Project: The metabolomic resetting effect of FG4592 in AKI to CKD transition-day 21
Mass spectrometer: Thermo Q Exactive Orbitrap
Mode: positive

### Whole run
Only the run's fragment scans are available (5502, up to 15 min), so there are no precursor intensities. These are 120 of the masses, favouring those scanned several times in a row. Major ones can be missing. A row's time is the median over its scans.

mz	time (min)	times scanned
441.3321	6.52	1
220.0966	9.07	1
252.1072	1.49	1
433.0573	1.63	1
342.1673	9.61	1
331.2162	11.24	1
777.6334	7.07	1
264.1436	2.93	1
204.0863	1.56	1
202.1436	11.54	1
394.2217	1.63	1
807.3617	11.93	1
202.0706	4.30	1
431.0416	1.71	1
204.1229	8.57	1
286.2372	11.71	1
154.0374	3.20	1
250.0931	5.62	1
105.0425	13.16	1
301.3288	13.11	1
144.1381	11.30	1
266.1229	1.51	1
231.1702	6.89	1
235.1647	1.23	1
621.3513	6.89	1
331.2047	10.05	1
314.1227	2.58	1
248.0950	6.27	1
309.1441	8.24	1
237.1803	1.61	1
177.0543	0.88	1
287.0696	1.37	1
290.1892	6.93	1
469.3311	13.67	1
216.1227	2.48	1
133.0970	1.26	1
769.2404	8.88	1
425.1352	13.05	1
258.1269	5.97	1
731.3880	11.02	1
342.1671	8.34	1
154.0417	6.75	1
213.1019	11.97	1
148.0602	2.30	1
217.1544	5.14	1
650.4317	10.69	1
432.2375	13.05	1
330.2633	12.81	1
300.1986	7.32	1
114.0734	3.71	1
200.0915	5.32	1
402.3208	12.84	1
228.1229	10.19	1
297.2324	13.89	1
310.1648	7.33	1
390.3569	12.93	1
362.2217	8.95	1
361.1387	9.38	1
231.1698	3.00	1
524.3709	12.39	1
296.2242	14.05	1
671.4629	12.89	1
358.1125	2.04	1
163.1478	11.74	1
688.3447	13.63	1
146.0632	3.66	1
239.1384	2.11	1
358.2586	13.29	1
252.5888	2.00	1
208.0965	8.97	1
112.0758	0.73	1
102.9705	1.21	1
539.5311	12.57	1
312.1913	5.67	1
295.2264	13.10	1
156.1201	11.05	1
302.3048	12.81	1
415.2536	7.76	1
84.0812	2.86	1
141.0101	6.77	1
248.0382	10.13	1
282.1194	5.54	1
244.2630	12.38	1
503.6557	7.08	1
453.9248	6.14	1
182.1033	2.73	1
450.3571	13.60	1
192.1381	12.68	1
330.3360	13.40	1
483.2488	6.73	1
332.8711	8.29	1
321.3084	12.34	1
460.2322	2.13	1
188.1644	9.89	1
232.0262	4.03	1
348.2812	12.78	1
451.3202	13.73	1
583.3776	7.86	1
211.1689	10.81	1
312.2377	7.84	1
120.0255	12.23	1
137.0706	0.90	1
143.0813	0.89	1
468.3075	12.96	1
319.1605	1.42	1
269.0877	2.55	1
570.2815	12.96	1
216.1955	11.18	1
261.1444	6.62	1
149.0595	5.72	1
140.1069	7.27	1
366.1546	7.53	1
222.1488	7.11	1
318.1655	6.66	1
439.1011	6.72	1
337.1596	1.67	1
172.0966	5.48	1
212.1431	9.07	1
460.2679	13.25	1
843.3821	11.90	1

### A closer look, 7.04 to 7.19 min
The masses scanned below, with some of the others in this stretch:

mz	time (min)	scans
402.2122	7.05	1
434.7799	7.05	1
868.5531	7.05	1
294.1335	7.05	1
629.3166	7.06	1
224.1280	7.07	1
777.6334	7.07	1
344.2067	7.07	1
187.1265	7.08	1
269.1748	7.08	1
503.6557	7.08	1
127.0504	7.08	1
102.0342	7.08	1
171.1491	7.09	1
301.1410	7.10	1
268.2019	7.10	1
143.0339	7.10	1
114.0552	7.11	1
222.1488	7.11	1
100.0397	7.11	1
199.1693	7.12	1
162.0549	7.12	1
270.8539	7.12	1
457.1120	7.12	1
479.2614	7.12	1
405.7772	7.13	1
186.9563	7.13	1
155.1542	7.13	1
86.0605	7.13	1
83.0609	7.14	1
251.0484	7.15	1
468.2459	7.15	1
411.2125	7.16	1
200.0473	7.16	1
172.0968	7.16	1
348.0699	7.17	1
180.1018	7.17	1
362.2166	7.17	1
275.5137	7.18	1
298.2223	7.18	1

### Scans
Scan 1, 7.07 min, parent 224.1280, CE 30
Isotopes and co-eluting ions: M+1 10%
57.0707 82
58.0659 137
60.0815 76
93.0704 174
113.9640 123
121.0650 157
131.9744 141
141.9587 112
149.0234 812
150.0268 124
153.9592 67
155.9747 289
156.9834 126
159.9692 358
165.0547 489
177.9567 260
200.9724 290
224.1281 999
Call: Tentative composition C12H18NO3+. Some main peaks are unassigned, so the spectrum may be mixed.

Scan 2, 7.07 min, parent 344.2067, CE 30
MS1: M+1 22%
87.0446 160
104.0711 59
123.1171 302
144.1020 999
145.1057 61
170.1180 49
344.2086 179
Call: Tentative composition C17H30NO6+.
Peak assignments: m/z 87.0446 C4H7O2+; m/z 104.0711 C4H10NO2+; m/z 123.1171 C9H15+; m/z 144.1020 C7H14NO2+; m/z 170.1180 C9H16NO2+; m/z 344.2086 precursor

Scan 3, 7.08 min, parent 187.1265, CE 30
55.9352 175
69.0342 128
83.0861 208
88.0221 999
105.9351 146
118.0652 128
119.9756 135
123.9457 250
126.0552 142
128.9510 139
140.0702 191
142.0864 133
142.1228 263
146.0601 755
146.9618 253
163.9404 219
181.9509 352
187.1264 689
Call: Tentative composition C9H19N2S+. This spectrum alone may not be enough to confirm it. Some main peaks are unassigned, so the spectrum may be mixed. The spectrum may be mixed.

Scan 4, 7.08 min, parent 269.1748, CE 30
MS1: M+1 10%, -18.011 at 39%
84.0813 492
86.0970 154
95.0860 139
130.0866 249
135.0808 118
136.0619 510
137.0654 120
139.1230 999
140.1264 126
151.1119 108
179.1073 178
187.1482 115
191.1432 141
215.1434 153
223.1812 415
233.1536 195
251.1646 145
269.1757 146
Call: Losses from the precursor: H2O to 251.1646, 2 H2O to 233.1536, 3 H2O to 215.1434. Small ions: 151.1119 C10H15O+, 139.1230 C8H15N2+, 135.0808 C9H11O+, 95.0860 C7H11+, 86.0970 C5H12N+, 84.0813 C5H10N+. Possible markers: 86.0970 (leucine or isoleucine immonium), 84.0813 (lysine or pipecolate immonium). No confident formula. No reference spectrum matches.

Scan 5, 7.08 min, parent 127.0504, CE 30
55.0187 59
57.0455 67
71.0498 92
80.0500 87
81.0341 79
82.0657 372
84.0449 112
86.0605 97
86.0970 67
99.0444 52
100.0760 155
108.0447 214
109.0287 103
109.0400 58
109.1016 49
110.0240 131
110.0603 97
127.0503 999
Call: Likely formula C5H6N2O2 ([M+H]+, ion C5H7N2O2+). The spectrum may be mixed.

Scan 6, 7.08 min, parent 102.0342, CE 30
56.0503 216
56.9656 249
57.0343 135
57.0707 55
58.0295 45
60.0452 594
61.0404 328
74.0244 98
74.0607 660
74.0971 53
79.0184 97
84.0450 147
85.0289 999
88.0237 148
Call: No confident formula. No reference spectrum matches. The spectrum may be mixed.

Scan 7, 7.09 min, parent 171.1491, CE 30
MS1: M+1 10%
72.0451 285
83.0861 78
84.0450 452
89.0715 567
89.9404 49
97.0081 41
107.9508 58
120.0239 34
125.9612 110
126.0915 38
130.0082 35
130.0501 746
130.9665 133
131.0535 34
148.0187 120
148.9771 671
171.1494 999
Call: Tentative composition C9H19N2O+.

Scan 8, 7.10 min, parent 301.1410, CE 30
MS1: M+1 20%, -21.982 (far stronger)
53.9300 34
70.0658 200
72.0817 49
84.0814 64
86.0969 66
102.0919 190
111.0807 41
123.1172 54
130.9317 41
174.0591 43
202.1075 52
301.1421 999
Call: Small ions: 123.1172 C9H15+, 111.0807 C7H11O+, 102.0919 C5H12NO+, 86.0969 C5H12N+, 84.0814 C5H10N+, 70.0658 C4H8N+. Possible markers: 86.0969 (leucine or isoleucine immonium), 84.0814 (lysine or pipecolate immonium), 70.0658 (proline immonium). No confident formula. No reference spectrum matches.

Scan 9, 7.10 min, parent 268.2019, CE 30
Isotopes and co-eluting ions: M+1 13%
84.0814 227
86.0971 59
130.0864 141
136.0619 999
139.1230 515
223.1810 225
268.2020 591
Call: Tentative composition C14H26N3O2+. This ion alone may not settle the call.
Peak assignments: m/z 84.0814 C5H10N+; m/z 86.0971 C5H12N+; m/z 130.0864 C6H12NO2+; m/z 139.1230 C8H15N2+; m/z 223.1810 C13H23N2O+; m/z 268.2020 precursor

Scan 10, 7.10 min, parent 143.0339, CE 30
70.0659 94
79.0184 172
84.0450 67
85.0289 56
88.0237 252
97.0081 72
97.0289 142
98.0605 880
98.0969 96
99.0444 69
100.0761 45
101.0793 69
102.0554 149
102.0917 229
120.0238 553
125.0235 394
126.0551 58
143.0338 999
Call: Losses from the precursor: H2O to 125.0235. Small ions: 125.0235 C6H5O3+, 99.0444 C5H7O2+, 97.0289 C5H5O2+, 85.0289 C4H5O2+, 79.0184 C5H3O+. No confident formula. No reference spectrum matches. The spectrum may be mixed.

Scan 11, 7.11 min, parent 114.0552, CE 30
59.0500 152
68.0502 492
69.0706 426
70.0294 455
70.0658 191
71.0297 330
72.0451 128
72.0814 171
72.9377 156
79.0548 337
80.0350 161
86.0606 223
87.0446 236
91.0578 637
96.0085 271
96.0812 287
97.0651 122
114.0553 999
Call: Likely formula C5H7NO2 ([M+H]+, ion C5H8NO2+). The spectrum may be mixed.

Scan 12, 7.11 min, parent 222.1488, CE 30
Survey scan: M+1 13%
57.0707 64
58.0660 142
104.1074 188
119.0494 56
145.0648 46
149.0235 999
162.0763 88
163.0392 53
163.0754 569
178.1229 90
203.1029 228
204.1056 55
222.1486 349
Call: Tentative composition C13H20NO2+.

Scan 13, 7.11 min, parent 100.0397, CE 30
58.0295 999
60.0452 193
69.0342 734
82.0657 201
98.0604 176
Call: Likely formula C4H5NO2 ([M+H]+, ion C4H6NO2+). The spectrum may be mixed.
Peak assignments: m/z 58.0295 C2H4NO+

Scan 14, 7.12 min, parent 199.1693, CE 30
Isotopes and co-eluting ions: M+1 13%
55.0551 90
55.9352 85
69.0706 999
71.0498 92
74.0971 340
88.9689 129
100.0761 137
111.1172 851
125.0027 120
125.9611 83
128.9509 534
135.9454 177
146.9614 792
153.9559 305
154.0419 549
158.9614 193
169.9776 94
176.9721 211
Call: Ion formula C12H23O2+; adduct and structure open. Some main peaks are unassigned, so the spectrum may be mixed.

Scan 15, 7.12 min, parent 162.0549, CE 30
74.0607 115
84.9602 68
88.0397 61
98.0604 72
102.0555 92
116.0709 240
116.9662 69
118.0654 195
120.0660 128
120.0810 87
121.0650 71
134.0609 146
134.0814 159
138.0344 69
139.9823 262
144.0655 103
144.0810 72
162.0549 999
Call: Likely formula C9H7NO2 ([M+H]+, ion C9H8NO2+). The spectrum may be mixed.

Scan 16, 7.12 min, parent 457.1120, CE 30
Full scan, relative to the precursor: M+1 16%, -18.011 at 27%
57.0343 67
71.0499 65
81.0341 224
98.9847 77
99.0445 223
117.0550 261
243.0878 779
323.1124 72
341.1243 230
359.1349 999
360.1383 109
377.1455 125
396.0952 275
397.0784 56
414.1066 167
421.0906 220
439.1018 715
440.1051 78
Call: Putatively flavin mononucleotide (C17H21N4O9P, [M+H]+): Cc1cc2nc3c(=O)[nH]c(=O)nc-3n(CC(O)C(O)C(O)COP(=O)(O)O)c2cc1C.
Peak assignments: m/z 57.0343 C3H5O+; m/z 71.0499 C4H7O+; m/z 81.0341 C5H5O+; m/z 98.9847 H4O4P+; m/z 99.0445 C5H7O2+; m/z 117.0550 C5H9O3+; m/z 243.0878 C12H11N4O2+ (piece *n1c2nc(=O)[nH]c(=O)c-2nc2cc(C)c(C)cc21); m/z 359.1349 C17H19N4O5+; m/z 377.1455 C17H21N4O6+; m/z 396.0952 C16H19N3O7P+; m/z 414.1066 C16H21N3O8P+; m/z 421.0906 C17H18N4O7P+; m/z 439.1018 C17H20N4O8P+

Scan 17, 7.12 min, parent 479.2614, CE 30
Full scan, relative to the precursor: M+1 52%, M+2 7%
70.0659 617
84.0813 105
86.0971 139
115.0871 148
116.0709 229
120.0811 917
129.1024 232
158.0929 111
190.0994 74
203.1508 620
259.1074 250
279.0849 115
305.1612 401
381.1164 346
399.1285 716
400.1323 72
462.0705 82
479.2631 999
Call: Likely formula C22H34N6O6 ([M+H]+, ion C22H35N6O6+).
Peak assignments: m/z 70.0659 C4H8N+; m/z 84.0813 C5H10N+; m/z 86.0971 C5H12N+; m/z 115.0871 C5H11N2O+; m/z 116.0709 C5H10NO2+; m/z 120.0811 C8H10N+; m/z 129.1024 C6H13N2O+; m/z 158.0929 C6H12N3O2+; m/z 203.1508 C8H19N4O2+; m/z 259.1074 C14H15N2O3+; m/z 279.0849 C10H11N6O4+; m/z 305.1612 C15H21N4O3+; m/z 479.2631 precursor
Candidates for C22H34N6O6 [M+H]+, with the chance of each: CN(C)C(=N)NCCCC(NC(=O)C(Cc1ccccc1)NC(=O)C(N)CCC(=O)O)C(=O)O (in silico), p=0.12; CN(C)C(=N)NCCCC(NC(=O)C(CCC(=O)O)NC(=O)C(N)Cc1ccccc1)C(=O)O (in silico), p=0.05; none of these, p=0.83

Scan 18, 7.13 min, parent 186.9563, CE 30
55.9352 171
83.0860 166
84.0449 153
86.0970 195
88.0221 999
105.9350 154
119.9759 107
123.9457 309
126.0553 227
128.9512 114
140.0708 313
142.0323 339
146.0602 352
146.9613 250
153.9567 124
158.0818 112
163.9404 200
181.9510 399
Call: Reads as iron adduct ion (FeC4H5NO4+). A better scan would help confirm this. The spectrum may be mixed.

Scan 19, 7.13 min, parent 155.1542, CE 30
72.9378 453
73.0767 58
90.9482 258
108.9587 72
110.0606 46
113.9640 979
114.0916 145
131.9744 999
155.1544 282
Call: Small ions: 73.0767 C3H9N2+. No confident formula. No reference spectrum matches. The spectrum may be mixed.

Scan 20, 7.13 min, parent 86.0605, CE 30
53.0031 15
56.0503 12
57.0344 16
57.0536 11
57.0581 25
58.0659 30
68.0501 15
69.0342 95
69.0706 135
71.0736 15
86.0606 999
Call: Losses from the precursor: NH3 to 69.0342. Small ions: 69.0342 C4H5O+, 68.0501 C4H6N+. No confident formula. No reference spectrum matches. The spectrum may be mixed.

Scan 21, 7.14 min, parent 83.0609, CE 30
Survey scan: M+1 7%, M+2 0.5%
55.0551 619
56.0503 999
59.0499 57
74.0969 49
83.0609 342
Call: Tentative composition C4H7N2+.
Peak assignments: m/z 56.0503 C3H6N+; m/z 83.0609 precursor
Candidates for C4H6N2 [M+H]+, with the chance of each: Fomepizole, Cc1cn[nH]c1, p=0.09; 4-methylimidazole, Cc1cnc[nH]1, p=0.07; 1-Methylimidazole, Cn1ccnc1, p=0.05; 2-Methylimidazole, Cc1ncc[nH]1, p=0.04; none of these, p=0.75

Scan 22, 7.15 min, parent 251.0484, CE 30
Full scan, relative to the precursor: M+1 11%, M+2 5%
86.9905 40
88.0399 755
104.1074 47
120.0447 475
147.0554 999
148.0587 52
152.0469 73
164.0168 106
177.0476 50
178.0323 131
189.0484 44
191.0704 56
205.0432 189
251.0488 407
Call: Likely formula C11H10N2O3S ([M+H]+, ion C11H11N2O3S+).
Peak assignments: m/z 86.9905 C3H3OS+; m/z 88.0399 C3H6NO2+; m/z 120.0447 C7H6NO+; m/z 147.0554 C8H7N2O+; m/z 164.0168 C8H6NOS+; m/z 177.0476 C9H9N2S+; m/z 178.0323 C9H8NOS+; m/z 189.0484 C10H9N2S+; m/z 191.0704 C11H11O3+; m/z 205.0432 C10H9N2OS+; m/z 251.0488 precursor
Candidates for C11H10N2O3S [M+H]+, with the chance of each: O=C(O)C1CSC2(N1)C(=O)Nc1ccccc12, p=0.26; O=C(O)C1CSC2Nc3ccccc3C(=O)N21 (in silico), p=0.09; none of these, p=0.65

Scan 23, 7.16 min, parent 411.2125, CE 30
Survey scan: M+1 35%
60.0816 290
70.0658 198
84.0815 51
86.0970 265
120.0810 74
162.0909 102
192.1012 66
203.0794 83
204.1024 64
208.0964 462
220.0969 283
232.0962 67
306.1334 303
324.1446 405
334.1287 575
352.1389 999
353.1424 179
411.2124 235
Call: Losses from the precursor: C3H9N to 352.1389. Small ions: 120.0810 C8H10N+, 86.0970 C5H12N+, 84.0815 C5H10N+, 70.0658 C4H8N+. Possible markers: 86.0970 (leucine or isoleucine immonium), 70.0658 (proline immonium). Tentative formulas, best first: C20H31N2O7+, score 0.33. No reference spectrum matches.

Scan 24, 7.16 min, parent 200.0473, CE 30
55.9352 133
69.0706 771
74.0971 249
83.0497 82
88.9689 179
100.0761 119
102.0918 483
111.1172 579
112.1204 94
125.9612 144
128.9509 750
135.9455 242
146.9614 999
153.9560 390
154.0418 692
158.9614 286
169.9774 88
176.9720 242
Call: Likely formula C9H10ClNO2 ([M+H]+, ion C9H11ClNO2+). Some main peaks are unassigned, so the spectrum may be mixed. The spectrum may be mixed.

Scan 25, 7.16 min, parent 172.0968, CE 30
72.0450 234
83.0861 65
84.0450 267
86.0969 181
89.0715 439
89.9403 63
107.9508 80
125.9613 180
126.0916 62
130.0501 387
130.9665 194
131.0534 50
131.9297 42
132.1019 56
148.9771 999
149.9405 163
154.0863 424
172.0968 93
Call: Ion formula C8H14NO3+; adduct and structure open. A better scan would help confirm this. The spectrum may be mixed.

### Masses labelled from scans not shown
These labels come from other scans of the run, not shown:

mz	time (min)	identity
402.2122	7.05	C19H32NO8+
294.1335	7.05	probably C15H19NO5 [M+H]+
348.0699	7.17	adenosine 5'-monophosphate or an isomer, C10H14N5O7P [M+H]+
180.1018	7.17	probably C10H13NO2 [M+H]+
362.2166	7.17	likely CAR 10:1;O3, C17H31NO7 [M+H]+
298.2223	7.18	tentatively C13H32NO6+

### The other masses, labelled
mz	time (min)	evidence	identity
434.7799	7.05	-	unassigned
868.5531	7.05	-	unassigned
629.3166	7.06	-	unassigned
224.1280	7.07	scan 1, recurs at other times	tentatively C12H18NO3+ (the spectrum may be mixed) (perhaps background, or a peak's tail)
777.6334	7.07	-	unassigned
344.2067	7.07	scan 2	tentatively C17H30NO6+
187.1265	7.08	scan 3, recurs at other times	tentatively C9H19N2S+ (the spectrum may be mixed) (perhaps background, or a peak's tail)
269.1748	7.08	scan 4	unassigned
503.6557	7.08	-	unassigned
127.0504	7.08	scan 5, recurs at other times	probably C5H6N2O2 [M+H]+ (the spectrum may be mixed) (perhaps background, or a peak's tail)
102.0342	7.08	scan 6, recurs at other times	unassigned (perhaps background, or a peak's tail)
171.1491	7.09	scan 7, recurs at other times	tentatively C9H19N2O+ (perhaps background, or a peak's tail)
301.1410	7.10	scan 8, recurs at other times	unassigned (perhaps background, or a peak's tail)
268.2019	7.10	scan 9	tentatively C14H26N3O2+
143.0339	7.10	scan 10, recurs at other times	unassigned (perhaps background, or a peak's tail)
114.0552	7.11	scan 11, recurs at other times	probably C5H7NO2 [M+H]+ (the spectrum may be mixed) (perhaps background, or a peak's tail)
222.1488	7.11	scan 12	tentatively C13H20NO2+
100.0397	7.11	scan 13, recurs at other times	probably C4H5NO2 [M+H]+ (the spectrum may be mixed) (perhaps background, or a peak's tail)
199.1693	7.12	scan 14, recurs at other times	probably C12H23O2+ (the spectrum may be mixed) (perhaps background, or a peak's tail)
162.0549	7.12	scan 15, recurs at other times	probably C9H7NO2 [M+H]+ (the spectrum may be mixed) (perhaps background, or a peak's tail)
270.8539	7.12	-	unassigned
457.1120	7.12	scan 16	putatively flavin mononucleotide, C17H21N4O9P [M+H]+
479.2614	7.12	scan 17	probably C22H34N6O6 [M+H]+
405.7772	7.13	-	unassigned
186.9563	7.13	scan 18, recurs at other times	probably an iron adduct ion (perhaps background, or a peak's tail)
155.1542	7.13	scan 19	unassigned
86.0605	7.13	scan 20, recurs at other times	unassigned (perhaps background, or a peak's tail)
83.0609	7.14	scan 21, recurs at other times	tentatively C4H7N2+ (perhaps background, or a peak's tail)
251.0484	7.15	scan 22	probably C11H10N2O3S [M+H]+
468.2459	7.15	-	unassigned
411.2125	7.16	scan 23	unassigned
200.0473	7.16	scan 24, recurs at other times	probably C9H10ClNO2 [M+H]+ (the spectrum may be mixed) (perhaps background, or a peak's tail)
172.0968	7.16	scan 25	probably C8H14NO3+ (the spectrum may be mixed)
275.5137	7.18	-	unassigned